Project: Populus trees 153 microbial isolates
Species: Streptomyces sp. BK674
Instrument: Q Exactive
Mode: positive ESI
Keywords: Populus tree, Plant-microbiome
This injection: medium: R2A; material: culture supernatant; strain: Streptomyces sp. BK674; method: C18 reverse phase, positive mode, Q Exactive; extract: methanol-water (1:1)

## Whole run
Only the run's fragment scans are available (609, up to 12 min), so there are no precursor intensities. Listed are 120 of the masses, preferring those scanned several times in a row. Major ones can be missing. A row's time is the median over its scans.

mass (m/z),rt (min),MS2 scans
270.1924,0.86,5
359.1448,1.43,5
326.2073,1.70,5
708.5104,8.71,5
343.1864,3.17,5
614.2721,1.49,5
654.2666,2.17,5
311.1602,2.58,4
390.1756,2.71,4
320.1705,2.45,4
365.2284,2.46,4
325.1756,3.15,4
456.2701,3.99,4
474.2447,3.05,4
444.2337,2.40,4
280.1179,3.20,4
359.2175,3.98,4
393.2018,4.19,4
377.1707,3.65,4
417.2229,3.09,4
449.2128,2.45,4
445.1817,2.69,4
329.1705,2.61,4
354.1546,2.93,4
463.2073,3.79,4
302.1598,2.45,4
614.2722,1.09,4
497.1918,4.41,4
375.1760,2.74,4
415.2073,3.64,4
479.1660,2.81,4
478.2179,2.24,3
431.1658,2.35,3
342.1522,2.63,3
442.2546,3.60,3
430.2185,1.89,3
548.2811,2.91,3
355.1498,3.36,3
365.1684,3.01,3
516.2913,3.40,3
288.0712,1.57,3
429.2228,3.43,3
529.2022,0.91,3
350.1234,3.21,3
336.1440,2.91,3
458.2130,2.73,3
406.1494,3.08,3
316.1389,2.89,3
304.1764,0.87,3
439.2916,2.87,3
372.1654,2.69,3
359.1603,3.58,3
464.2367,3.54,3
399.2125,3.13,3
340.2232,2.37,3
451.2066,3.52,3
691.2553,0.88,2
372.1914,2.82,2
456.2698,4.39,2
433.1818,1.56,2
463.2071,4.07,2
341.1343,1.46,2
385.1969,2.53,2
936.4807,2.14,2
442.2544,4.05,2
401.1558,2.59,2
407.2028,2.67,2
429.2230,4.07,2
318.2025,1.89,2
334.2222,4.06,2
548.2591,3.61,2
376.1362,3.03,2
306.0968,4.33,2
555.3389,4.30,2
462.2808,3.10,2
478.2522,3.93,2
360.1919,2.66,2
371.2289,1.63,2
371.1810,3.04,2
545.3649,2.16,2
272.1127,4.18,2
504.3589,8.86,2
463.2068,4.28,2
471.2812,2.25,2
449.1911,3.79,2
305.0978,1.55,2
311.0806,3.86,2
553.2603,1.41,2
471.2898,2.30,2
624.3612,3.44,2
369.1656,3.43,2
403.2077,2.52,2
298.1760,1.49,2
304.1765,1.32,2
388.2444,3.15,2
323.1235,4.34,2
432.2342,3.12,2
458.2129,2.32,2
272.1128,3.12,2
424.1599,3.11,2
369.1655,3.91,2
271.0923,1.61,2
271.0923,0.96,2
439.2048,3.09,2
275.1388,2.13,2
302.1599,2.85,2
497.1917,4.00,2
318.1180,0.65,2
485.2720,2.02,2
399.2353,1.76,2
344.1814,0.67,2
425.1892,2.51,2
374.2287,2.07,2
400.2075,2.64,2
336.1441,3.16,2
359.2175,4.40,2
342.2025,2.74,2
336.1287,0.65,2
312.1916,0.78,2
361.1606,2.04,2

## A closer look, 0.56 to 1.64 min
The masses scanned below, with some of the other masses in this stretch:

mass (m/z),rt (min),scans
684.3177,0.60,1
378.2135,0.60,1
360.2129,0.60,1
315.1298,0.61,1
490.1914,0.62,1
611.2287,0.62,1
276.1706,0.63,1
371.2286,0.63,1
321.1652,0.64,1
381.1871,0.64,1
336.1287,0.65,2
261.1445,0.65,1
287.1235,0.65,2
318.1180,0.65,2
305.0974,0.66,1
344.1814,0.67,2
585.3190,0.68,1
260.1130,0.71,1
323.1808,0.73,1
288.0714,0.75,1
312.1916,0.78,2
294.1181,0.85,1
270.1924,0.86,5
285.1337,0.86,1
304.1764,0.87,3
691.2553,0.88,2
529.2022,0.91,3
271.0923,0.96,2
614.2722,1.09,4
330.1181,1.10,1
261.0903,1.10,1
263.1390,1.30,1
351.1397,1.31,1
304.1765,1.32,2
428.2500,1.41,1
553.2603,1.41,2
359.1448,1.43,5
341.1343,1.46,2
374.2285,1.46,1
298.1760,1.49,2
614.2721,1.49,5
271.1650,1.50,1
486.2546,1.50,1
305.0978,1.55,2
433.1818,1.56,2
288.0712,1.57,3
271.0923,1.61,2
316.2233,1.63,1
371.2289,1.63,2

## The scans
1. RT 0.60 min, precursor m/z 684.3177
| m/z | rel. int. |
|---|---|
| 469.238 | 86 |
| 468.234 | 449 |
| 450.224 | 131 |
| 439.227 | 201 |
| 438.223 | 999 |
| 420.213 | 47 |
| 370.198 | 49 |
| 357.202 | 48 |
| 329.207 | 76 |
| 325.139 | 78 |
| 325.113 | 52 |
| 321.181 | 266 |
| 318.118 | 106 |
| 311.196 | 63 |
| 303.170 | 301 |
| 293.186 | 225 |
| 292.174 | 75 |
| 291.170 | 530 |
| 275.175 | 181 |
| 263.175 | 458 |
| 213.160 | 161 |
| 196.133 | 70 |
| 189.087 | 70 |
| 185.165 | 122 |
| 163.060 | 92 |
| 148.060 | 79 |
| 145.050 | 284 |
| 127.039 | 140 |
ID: By mass alone: 145.050 C6H9O4+, 127.039 C6H7O3+. No confident formula. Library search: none.

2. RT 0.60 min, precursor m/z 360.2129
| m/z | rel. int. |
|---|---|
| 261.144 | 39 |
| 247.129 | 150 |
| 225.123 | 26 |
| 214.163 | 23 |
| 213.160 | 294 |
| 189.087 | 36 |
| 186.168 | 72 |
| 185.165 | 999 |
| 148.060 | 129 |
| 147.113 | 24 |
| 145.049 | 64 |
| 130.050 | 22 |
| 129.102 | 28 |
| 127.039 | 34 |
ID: Ion C16H30N3O6+, likely [M+H]+ of C16H29N3O6; structure open. Likely class: Polypeptides.
Possible structures for C16H29N3O6 [M+H]+ (probability):
  0.07 Leu-Val-Glu, CC(C)CC(N)C(=O)NC(C(=O)NC(CCC(=O)O)C(=O)O)C(C)C
  0.05 Ile-Val-Glu, CCC(C)C(N)C(=O)NC(C(=O)NC(CCC(=O)O)C(=O)O)C(C)C
  0.88 not listed
Peaks:
  m/z 145.049 C6H9O4+
  m/z 148.060 C5H10NO4+
  m/z 185.165 C10H21N2O+
  m/z 213.160 C11H21N2O2+
  m/z 247.129 C10H19N2O5+

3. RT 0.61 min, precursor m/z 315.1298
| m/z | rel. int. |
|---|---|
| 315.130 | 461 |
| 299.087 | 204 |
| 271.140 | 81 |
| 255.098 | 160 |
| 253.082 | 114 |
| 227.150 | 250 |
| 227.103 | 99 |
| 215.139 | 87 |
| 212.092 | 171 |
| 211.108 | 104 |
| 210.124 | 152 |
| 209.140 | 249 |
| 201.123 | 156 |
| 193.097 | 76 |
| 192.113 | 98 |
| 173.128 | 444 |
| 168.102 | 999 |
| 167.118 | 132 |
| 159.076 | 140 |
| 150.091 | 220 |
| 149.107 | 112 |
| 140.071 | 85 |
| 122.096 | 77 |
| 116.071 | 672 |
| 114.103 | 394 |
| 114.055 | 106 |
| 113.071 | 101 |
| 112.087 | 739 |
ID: Best ion formula, uncertain: C12H19N4O6+.
Peaks:
  m/z 112.087 C5H10N3+
  m/z 113.071 C5H9N2O+
  m/z 114.055 C5H8NO2+
  m/z 114.103 C5H12N3+
  m/z 116.071 C5H10NO2+
  m/z 122.096 C8H12N+
  m/z 140.071 C7H10NO2+
  m/z 149.107 C9H13N2+
  m/z 150.091 C9H12NO+
  m/z 159.076 C6H11N2O3+
  m/z 167.118 C9H15N2O+
  m/z 168.102 C9H14NO2+
  m/z 173.128 C8H17N2O2+
  m/z 192.113 C10H14N3O+
  m/z 193.097 C10H13N2O2+
  m/z 201.123 C9H17N2O3+
  m/z 209.140 C10H17N4O+
  m/z 210.124 C10H16N3O2+
  m/z 211.108 C10H15N2O3+
  m/z 212.092 C10H14NO4+
  m/z 215.139 C10H19N2O3+ (C2N2O3 lost)
  m/z 227.103 C10H15N2O4+ (C2H4N2O2 lost)
  m/z 227.150 C10H19N4O2+ (C2O4 lost)
  m/z 253.082 C11H13N2O5+ (CH6N2O lost)
  m/z 255.098 C11H15N2O5+ (CH4N2O lost)
  m/z 271.140 C11H19N4O4+ (CO2 lost)
  m/z 315.130 C12H19N4O6+ (precursor)

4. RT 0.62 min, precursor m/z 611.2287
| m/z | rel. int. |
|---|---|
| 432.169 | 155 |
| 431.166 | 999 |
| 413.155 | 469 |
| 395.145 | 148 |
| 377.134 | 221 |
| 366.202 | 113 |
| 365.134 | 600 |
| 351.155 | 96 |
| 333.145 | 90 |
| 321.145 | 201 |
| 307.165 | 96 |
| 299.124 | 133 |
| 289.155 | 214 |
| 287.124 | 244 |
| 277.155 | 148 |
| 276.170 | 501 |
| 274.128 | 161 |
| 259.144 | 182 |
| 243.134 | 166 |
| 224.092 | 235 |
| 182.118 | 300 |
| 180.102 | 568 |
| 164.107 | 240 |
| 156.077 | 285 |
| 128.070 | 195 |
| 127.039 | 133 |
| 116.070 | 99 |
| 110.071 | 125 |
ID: Losses from the precursor: C6H12O6 to 431.166, C12H20O10 to 287.124. By mass alone: 164.107 C10H14NO+, 156.077 C6H10N3O2+, 127.039 C6H7O3+, 116.070 C5H10NO2+, 110.071 C5H8N3+. No confident formula. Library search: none.

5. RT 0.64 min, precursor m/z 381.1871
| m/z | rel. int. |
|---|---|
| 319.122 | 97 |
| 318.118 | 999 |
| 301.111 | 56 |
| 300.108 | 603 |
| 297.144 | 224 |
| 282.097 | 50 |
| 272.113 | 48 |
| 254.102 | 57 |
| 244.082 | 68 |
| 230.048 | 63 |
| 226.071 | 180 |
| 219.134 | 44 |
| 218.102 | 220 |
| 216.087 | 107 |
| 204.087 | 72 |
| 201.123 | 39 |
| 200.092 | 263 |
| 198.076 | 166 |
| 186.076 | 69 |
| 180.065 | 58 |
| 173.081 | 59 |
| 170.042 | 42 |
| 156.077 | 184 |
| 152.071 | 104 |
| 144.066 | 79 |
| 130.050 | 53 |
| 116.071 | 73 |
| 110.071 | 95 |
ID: Best ion formula, uncertain: C15H29N2O9+. A better scan would help confirm this.
Peaks:
  m/z 116.071 C5H10NO2+
  m/z 130.050 C5H8NO3+
  m/z 144.066 C6H10NO3+
  m/z 152.071 C8H10NO2+
  m/z 173.081 C8H13O4+
  m/z 180.065 C9H10NO3+
  m/z 186.076 C8H12NO4+
  m/z 198.076 C9H12NO4+
  m/z 200.092 C9H14NO4+
  m/z 204.087 C8H14NO5+
  m/z 216.087 C9H14NO5+
  m/z 218.102 C9H16NO5+
  m/z 219.134 C9H19N2O4+
  m/z 254.102 C12H16NO5+
  m/z 272.113 C12H18NO6+
  m/z 282.097 C13H16NO6+
  m/z 297.144 C14H21N2O5+
  m/z 300.108 C13H18NO7+
  m/z 318.118 C13H20NO8+

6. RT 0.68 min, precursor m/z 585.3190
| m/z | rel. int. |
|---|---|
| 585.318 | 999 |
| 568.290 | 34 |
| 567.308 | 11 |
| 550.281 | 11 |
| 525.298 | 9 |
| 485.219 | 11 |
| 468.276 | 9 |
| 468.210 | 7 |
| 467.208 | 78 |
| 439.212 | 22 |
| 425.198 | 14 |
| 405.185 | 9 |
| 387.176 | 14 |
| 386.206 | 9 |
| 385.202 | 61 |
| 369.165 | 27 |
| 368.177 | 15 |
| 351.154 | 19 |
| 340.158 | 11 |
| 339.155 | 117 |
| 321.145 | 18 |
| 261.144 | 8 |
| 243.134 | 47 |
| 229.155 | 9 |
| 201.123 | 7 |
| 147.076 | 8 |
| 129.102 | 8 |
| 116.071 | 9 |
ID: By mass alone: 147.076 C5H11N2O3+, 129.102 C6H13N2O+, 116.071 C5H10NO2+. Ranked ion formulas (unconfirmed): C32H45N2O8+, score 0.41. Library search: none.

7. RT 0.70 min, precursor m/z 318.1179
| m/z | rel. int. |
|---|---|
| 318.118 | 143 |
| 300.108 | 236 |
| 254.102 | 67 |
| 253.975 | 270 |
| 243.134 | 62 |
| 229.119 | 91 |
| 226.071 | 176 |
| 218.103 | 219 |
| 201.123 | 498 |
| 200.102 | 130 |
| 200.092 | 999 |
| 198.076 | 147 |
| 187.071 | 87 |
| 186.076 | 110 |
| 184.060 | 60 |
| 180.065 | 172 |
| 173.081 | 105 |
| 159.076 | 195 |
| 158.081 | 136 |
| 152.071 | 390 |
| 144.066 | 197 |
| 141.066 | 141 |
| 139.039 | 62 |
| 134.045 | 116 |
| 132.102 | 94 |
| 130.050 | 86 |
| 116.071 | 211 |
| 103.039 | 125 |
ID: Ion C13H20NO8+, likely [M+H]+ of C13H19NO8; structure open.
Peaks:
  m/z 103.039 C4H7O3+
  m/z 116.071 C5H10NO2+
  m/z 130.050 C5H8NO3+
  m/z 132.102 C6H14NO2+
  m/z 134.045 C4H8NO4+
  m/z 139.039 C7H7O3+
  m/z 144.066 C6H10NO3+
  m/z 152.071 C8H10NO2+
  m/z 158.081 C7H12NO3+
  m/z 173.081 C8H13O4+
  m/z 180.065 C9H10NO3+
  m/z 184.060 C8H10NO4+
  m/z 186.076 C8H12NO4+
  m/z 198.076 C9H12NO4+
  m/z 200.092 C9H14NO4+
  m/z 218.103 C9H16NO5+
  m/z 226.071 C10H12NO5+ (C3H8O3 lost)
  m/z 254.102 C12H16NO5+ (CH2O2 + H2O lost)
  m/z 300.108 C13H18NO7+ (H2O lost)
  m/z 318.118 C13H20NO8+ (precursor)

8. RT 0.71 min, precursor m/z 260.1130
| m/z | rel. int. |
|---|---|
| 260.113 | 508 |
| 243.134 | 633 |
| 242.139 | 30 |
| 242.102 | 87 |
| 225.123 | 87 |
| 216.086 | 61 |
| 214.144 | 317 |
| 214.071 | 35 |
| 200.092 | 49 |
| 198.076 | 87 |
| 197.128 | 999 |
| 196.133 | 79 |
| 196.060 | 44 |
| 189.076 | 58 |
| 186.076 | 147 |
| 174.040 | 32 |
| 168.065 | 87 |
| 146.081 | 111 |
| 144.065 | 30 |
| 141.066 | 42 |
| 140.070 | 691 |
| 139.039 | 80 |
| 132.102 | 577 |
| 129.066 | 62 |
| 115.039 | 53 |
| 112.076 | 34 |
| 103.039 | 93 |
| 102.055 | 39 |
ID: Composition C11H18NO6+; not identified further. A better scan would help confirm this.

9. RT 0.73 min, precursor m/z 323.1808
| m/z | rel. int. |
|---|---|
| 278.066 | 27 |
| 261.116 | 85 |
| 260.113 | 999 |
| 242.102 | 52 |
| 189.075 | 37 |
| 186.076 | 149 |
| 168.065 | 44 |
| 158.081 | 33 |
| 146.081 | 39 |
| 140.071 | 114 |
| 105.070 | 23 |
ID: Ranked ion formulas (unconfirmed): C13H27N2O7+, score 0.12. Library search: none.

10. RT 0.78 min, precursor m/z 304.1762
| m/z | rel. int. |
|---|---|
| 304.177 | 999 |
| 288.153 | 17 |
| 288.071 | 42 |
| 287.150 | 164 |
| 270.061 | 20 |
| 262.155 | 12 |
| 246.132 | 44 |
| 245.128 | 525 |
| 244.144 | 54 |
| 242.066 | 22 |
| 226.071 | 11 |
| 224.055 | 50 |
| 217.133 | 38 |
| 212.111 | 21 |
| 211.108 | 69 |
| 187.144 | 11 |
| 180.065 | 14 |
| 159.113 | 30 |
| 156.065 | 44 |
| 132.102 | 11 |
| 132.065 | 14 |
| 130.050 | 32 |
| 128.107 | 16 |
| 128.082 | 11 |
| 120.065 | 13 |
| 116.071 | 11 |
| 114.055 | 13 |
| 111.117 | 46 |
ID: [M+H]+ of C15H21N5O2; a weak lead is N=C(N)NCCCC1NC(=O)C(Cc2ccccc2)NC1=O or something close to it. Likely class: Carboxylic acids and derivatives.
Peaks:
  m/z 111.117 C8H15+
  m/z 159.113 C7H15N2O2+
  m/z 211.108 C8H13N5O2+•
  m/z 217.133 C13H17N2O+ (C2H5N3O lost)
  m/z 244.144 C14H18N3O+ (CH4N2O lost)
  m/z 245.128 C14H17N2O2+ (CH5N3 lost)
  m/z 287.150 C15H19N4O2+ (NH3 lost)
  m/z 304.177 C15H22N5O2+ (precursor)

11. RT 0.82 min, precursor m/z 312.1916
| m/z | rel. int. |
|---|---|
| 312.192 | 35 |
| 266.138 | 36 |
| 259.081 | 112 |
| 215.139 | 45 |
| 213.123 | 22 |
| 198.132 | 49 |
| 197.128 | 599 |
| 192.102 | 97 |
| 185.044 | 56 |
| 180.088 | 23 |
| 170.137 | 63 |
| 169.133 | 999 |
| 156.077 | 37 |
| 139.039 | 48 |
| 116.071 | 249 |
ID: [M+H]+ of C15H25N3O4; a weak lead is Pro-Val-Pro, CC(C)C(NC(=O)C1CCCN1)C(=O)N1CCCC1C(=O)O or something close to it. Likely class: Carboxylic acids and derivatives.
Possible structures for C15H25N3O4 [M+H]+ (probability):
  0.42 Pro-Val-Pro, CC(C)C(NC(=O)C1CCCN1)C(=O)N1CCCC1C(=O)O
  0.11 Val-pro-pro, CC(C)C(N)C(=O)N1CCCC1C(=O)N1CCCC1C(=O)O
  0.47 not listed
Peaks:
  m/z 116.071 C5H10NO2+
  m/z 139.039 C7H7O3+
  m/z 169.133 C9H17N2O+
  m/z 192.102 C11H14NO2+
  m/z 197.128 C10H17N2O2+
  m/z 215.139 C10H19N2O3+ (C5H7NO lost)
  m/z 312.192 C15H26N3O4+ (precursor)

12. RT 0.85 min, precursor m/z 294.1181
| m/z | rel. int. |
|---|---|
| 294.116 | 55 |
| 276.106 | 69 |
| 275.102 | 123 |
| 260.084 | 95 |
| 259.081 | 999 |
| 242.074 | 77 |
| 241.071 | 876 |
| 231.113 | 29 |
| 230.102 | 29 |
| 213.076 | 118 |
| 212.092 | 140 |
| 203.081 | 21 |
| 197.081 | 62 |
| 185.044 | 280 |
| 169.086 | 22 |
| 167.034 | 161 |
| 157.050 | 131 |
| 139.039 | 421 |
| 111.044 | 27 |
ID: Ion C11H20NO8+, likely [M+NH4]+ of C11H16O8; structure open.
Peaks:
  m/z 139.039 C7H7O3+
  m/z 157.050 C7H9O4+
  m/z 167.034 C8H7O4+
  m/z 185.044 C8H9O5+
  m/z 197.081 C10H13O4+
  m/z 212.092 C10H14NO4+
  m/z 213.076 C10H13O5+
  m/z 241.071 C11H13O6+ (2 H2O + NH3 lost)
  m/z 259.081 C11H15O7+ (H2O + NH3 lost)
  m/z 294.116 C11H20NO8+ (precursor)

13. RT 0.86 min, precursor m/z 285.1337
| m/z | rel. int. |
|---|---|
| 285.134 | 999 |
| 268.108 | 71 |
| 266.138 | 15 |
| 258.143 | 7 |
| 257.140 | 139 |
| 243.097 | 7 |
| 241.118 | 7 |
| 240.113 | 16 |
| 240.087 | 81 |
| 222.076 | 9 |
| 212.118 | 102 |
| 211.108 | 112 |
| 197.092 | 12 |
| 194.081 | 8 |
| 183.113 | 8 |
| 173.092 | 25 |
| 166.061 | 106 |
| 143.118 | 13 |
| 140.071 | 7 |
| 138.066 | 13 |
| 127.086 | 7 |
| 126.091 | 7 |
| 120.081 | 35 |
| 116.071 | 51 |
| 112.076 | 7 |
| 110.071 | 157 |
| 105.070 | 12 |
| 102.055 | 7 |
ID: [M+H]+ of C15H16N4O2; a weak lead is CYCLO(-HIS-PHE), O=C1NC(Cc2cnc[nH]2)C(=O)NC1Cc1ccccc1 or something close to it. Likely class: Carboxylic acids and derivatives.
Peaks:
  m/z 102.055 C4H8NO2+
  m/z 105.070 C8H9+
  m/z 110.071 C5H8N3+
  m/z 116.071 C5H10NO2+
  m/z 120.081 C8H10N+
  m/z 126.091 C7H12NO+
  m/z 127.086 C6H11N2O+
  m/z 138.066 C6H8N3O+
  m/z 140.071 C7H10NO2+
  m/z 166.061 C7H8N3O2+
  m/z 212.118 C13H14N3+ (C2H3NO2 lost)
  m/z 240.113 C14H14N3O+ (CH3NO lost)
  m/z 257.140 C14H17N4O+ (CO lost)
  m/z 268.108 C15H14N3O2+ (NH3 lost)
  m/z 285.134 C15H17N4O2+ (precursor)

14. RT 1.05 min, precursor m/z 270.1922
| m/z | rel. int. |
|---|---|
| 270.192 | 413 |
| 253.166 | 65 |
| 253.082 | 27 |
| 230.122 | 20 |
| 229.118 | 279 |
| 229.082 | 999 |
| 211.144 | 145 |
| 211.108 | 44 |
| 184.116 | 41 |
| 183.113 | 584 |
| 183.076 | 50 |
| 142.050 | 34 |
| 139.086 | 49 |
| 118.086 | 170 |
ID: Ion C12H24N5O2+, likely [M+H]+ of C12H23N5O2; structure open.

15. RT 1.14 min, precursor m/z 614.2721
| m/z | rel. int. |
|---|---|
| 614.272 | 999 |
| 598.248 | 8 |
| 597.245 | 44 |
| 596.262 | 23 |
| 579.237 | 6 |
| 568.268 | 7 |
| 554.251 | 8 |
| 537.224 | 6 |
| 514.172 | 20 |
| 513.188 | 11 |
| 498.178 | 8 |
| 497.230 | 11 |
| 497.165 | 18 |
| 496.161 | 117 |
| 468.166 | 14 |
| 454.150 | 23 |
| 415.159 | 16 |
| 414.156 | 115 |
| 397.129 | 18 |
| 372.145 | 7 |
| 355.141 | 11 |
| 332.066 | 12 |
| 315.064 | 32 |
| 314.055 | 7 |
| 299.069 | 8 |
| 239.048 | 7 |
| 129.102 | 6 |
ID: Losses from the precursor: NH3 to 597.245, H2O to 596.262. Ranked ion formulas (unconfirmed): C31H40N3O10+, score 0.38. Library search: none.

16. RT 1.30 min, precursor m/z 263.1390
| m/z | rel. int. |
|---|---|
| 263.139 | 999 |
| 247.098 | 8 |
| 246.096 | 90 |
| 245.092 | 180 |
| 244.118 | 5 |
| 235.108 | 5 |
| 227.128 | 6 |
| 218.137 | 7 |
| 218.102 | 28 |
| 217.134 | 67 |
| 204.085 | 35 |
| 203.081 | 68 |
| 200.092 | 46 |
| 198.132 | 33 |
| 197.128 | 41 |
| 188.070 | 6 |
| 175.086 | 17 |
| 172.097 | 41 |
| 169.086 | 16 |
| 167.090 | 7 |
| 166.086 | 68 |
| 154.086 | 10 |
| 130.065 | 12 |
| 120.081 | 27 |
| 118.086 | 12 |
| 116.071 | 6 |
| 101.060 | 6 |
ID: Best ion formula, uncertain: C14H19N2O3+.

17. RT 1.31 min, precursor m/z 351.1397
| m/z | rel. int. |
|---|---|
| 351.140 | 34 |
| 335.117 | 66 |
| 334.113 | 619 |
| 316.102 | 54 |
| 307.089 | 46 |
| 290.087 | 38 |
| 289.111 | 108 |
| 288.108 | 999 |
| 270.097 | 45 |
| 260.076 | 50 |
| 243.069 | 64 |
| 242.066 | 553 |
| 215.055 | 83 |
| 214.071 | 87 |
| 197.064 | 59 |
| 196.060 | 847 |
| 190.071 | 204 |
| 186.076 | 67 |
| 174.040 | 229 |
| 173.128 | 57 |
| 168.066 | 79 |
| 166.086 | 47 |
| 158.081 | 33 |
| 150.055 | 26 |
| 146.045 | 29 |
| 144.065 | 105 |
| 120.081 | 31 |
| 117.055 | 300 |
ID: Ion C13H23N2O9+, likely [M+NH4]+ of C13H19NO9; structure open.
Peaks:
  m/z 117.055 C5H9O3+
  m/z 144.065 C6H10NO3+
  m/z 166.086 C9H12NO2+
  m/z 168.066 C8H10NO3+
  m/z 173.128 C8H17N2O2+
  m/z 174.040 C6H8NO5+
  m/z 186.076 C8H12NO4+
  m/z 190.071 C7H12NO5+
  m/z 214.071 C9H12NO5+
  m/z 215.055 C9H11O6+
  m/z 242.066 C10H12NO6+
  m/z 260.076 C10H14NO7+ (C3H9NO2 lost)
  m/z 270.097 C12H16NO6+
  m/z 288.108 C12H18NO7+ (CH5NO2 lost)
  m/z 316.102 C13H18NO8+ (H2O + NH3 lost)
  m/z 334.113 C13H20NO9+ (NH3 lost)
  m/z 351.140 C13H23N2O9+ (precursor)

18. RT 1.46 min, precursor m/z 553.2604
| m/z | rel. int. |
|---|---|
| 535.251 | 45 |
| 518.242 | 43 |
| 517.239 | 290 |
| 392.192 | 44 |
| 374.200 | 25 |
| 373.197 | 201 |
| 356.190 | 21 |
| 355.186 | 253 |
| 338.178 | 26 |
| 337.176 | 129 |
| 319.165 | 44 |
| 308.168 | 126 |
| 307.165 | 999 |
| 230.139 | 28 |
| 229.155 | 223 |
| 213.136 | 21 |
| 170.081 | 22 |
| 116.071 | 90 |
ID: Best ion formula, uncertain: C23H41N2O13+.

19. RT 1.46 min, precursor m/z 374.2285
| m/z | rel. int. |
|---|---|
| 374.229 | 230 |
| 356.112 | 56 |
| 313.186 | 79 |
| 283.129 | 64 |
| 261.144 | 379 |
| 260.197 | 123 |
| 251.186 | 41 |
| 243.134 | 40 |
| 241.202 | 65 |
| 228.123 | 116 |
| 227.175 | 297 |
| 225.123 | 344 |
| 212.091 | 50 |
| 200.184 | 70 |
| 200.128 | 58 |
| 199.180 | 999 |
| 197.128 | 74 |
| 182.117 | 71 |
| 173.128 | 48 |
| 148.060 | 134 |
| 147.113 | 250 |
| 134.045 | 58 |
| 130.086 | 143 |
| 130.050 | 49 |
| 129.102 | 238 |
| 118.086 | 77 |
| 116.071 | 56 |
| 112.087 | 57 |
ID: Ion C17H32N3O6+, likely [M+H]+ of C17H31N3O6; structure open.
Possible structures for C17H31N3O6 [M+H]+ (probability):
  0.15 Leu-Leu-Glu, CC(C)CC(N)C(=O)NC(CC(C)C)C(=O)NC(CCC(=O)O)C(=O)O
  0.06 Ile-Ile-Glu, CCC(C)C(N)C(=O)NC(C(=O)NC(CCC(=O)O)C(=O)O)C(C)CC
  0.04 Ile-Leu-Glu, CCC(C)C(N)C(=O)NC(CC(C)C)C(=O)NC(CCC(=O)O)C(=O)O
  0.03 Leu-Ile-Glu, CCC(C)C(NC(=O)C(N)CC(C)C)C(=O)NC(CCC(=O)O)C(=O)O
  0.72 not listed
Peaks:
  m/z 112.087 C5H10N3+
  m/z 116.071 C5H10NO2+
  m/z 118.086 C5H12NO2+
  m/z 129.102 C6H13N2O+
  m/z 130.050 C5H8NO3+
  m/z 130.086 C6H12NO2+
  m/z 134.045 C4H8NO4+
  m/z 147.113 C6H15N2O2+
  m/z 148.060 C5H10NO4+
  m/z 173.128 C8H17N2O2+
  m/z 182.117 C10H16NO2+
  m/z 197.128 C10H17N2O2+
  m/z 199.180 C11H23N2O+
  m/z 200.128 C10H18NO3+
  m/z 212.091 C10H14NO4+
  m/z 225.123 C11H17N2O3+
  m/z 227.175 C12H23N2O2+
  m/z 228.123 C11H18NO4+
  m/z 251.186 C12H27O5+
  m/z 260.197 C12H26N3O3+
  m/z 261.144 C11H21N2O5+
  m/z 374.229 C17H32N3O6+ (precursor)

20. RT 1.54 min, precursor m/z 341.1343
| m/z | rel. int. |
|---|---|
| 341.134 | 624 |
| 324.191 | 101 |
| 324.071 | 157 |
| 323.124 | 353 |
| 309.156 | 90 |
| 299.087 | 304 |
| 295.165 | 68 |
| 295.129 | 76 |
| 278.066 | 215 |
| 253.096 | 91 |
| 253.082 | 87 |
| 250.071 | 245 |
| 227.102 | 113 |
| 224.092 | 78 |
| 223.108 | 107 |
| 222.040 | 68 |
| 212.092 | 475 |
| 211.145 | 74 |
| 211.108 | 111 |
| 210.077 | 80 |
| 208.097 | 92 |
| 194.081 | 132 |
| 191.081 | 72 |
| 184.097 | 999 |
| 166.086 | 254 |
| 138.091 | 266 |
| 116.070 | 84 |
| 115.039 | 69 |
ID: Composition C15H21N2O7+; not identified further.
Peaks:
  m/z 115.039 C5H7O3+
  m/z 116.070 C5H10NO2+
  m/z 138.091 C8H12NO+
  m/z 166.086 C9H12NO2+
  m/z 184.097 C9H14NO3+
  m/z 191.081 C10H11N2O2+
  m/z 194.081 C10H12NO3+
  m/z 208.097 C11H14NO3+
  m/z 210.077 C10H12NO4+
  m/z 211.108 C10H15N2O3+
  m/z 211.145 C11H19N2O2+
  m/z 212.092 C10H14NO4+
  m/z 222.040 C10H8NO5+
  m/z 223.108 C11H15N2O3+
  m/z 224.092 C11H14NO4+
  m/z 227.102 C10H15N2O4+
  m/z 250.071 C12H12NO5+ (C3H9NO2 lost)
  m/z 253.082 C11H13N2O5+ (C4H8O2 lost)
  m/z 278.066 C13H12NO6+
  m/z 295.129 C14H19N2O5+ (CH2O2 lost)
  m/z 299.087 C12H15N2O7+ (C3H6 lost)
  m/z 323.124 C15H19N2O6+ (H2O lost)
  m/z 341.134 C15H21N2O7+ (precursor)

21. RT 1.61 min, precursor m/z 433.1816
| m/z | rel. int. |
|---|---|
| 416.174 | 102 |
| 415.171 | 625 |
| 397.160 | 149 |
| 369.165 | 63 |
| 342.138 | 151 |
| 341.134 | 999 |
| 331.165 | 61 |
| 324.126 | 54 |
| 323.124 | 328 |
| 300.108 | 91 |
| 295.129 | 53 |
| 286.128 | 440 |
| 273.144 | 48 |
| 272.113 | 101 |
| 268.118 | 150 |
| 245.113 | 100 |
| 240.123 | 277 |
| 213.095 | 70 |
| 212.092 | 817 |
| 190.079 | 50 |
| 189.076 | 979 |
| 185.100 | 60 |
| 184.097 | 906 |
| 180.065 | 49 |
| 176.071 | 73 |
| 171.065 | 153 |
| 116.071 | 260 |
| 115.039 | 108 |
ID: Ion C18H29N2O10+, likely [M+H]+ of C18H28N2O10; structure open. Likely class: Carboxylic acids and derivatives.
Peaks:
  m/z 115.039 C5H7O3+
  m/z 116.071 C5H10NO2+
  m/z 171.065 C8H11O4+
  m/z 176.071 C10H10NO2+
  m/z 180.065 C9H10NO3+
  m/z 184.097 C9H14NO3+
  m/z 189.076 C8H13O5+
  m/z 212.092 C10H14NO4+
  m/z 240.123 C12H18NO4+
  m/z 245.113 C10H17N2O5+
  m/z 268.118 C13H18NO5+
  m/z 272.113 C12H18NO6+
  m/z 273.144 C12H21N2O5+
  m/z 286.128 C13H20NO6+
  m/z 295.129 C14H19N2O5+
  m/z 300.108 C13H18NO7+
  m/z 323.124 C15H19N2O6+
  m/z 341.134 C15H21N2O7+ (C3H8O3 lost)
  m/z 369.165 C17H25N2O7+ (CH2O2 + H2O lost)
  m/z 397.160 C18H25N2O8+ (2 H2O lost)
  m/z 415.171 C18H27N2O9+ (H2O lost)

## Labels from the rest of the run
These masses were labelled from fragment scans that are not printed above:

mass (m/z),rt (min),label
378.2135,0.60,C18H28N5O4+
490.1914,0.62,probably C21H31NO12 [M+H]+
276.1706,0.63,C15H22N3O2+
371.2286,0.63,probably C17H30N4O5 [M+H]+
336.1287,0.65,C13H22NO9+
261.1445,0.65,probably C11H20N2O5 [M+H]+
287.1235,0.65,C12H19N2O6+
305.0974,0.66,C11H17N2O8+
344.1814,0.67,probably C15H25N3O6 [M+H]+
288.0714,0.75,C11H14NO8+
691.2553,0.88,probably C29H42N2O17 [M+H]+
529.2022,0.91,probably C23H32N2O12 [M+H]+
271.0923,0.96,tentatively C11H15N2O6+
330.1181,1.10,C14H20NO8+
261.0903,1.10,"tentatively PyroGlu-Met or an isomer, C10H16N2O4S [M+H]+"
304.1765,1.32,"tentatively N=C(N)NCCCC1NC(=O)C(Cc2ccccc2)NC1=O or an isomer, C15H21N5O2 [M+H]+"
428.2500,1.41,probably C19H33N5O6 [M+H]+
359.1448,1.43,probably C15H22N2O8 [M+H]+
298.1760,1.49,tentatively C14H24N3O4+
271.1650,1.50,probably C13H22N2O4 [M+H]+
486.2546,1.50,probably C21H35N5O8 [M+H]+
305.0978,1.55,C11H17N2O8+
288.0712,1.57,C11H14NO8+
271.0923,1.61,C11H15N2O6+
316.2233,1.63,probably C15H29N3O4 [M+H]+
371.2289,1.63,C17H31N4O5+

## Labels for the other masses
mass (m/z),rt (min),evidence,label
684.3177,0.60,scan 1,unlabelled
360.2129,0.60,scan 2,probably C16H29N3O6 [M+H]+
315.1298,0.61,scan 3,tentatively C12H19N4O6+
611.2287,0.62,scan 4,unlabelled
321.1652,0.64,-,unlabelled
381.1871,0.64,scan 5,tentatively C15H29N2O9+
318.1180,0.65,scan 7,probably C13H19NO8 [M+H]+
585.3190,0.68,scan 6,unlabelled
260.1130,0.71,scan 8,probably C11H18NO6+
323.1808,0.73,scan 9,unlabelled
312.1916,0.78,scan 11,"tentatively Pro-Val-Pro or an isomer, C15H25N3O4 [M+H]+"
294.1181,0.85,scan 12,probably C11H16O8 [M+NH4]+
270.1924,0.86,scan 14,probably C12H23N5O2 [M+H]+
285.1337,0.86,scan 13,"tentatively CYCLO(-HIS-PHE) or an isomer, C15H16N4O2 [M+H]+"
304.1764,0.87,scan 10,"tentatively N=C(N)NCCCC1NC(=O)C(Cc2ccccc2)NC1=O or an isomer, C15H21N5O2 [M+H]+"
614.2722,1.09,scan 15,unlabelled
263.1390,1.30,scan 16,tentatively C14H19N2O3+
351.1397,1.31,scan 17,probably C13H19NO9 [M+NH4]+
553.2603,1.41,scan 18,tentatively C23H41N2O13+
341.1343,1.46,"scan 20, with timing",probably [M+H-H2O]+ of the molecule that gives 359.1448 (C15H22N2O8)
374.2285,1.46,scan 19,probably C17H31N3O6 [M+H]+
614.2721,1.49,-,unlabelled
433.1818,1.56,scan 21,probably C18H28N2O10 [M+H]+

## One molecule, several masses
- At 1.43 min, 2 masses probably come from one molecule, C15H22N2O8: 359.1448 [M+H]+ and 341.1343 [M+H-H2O]+.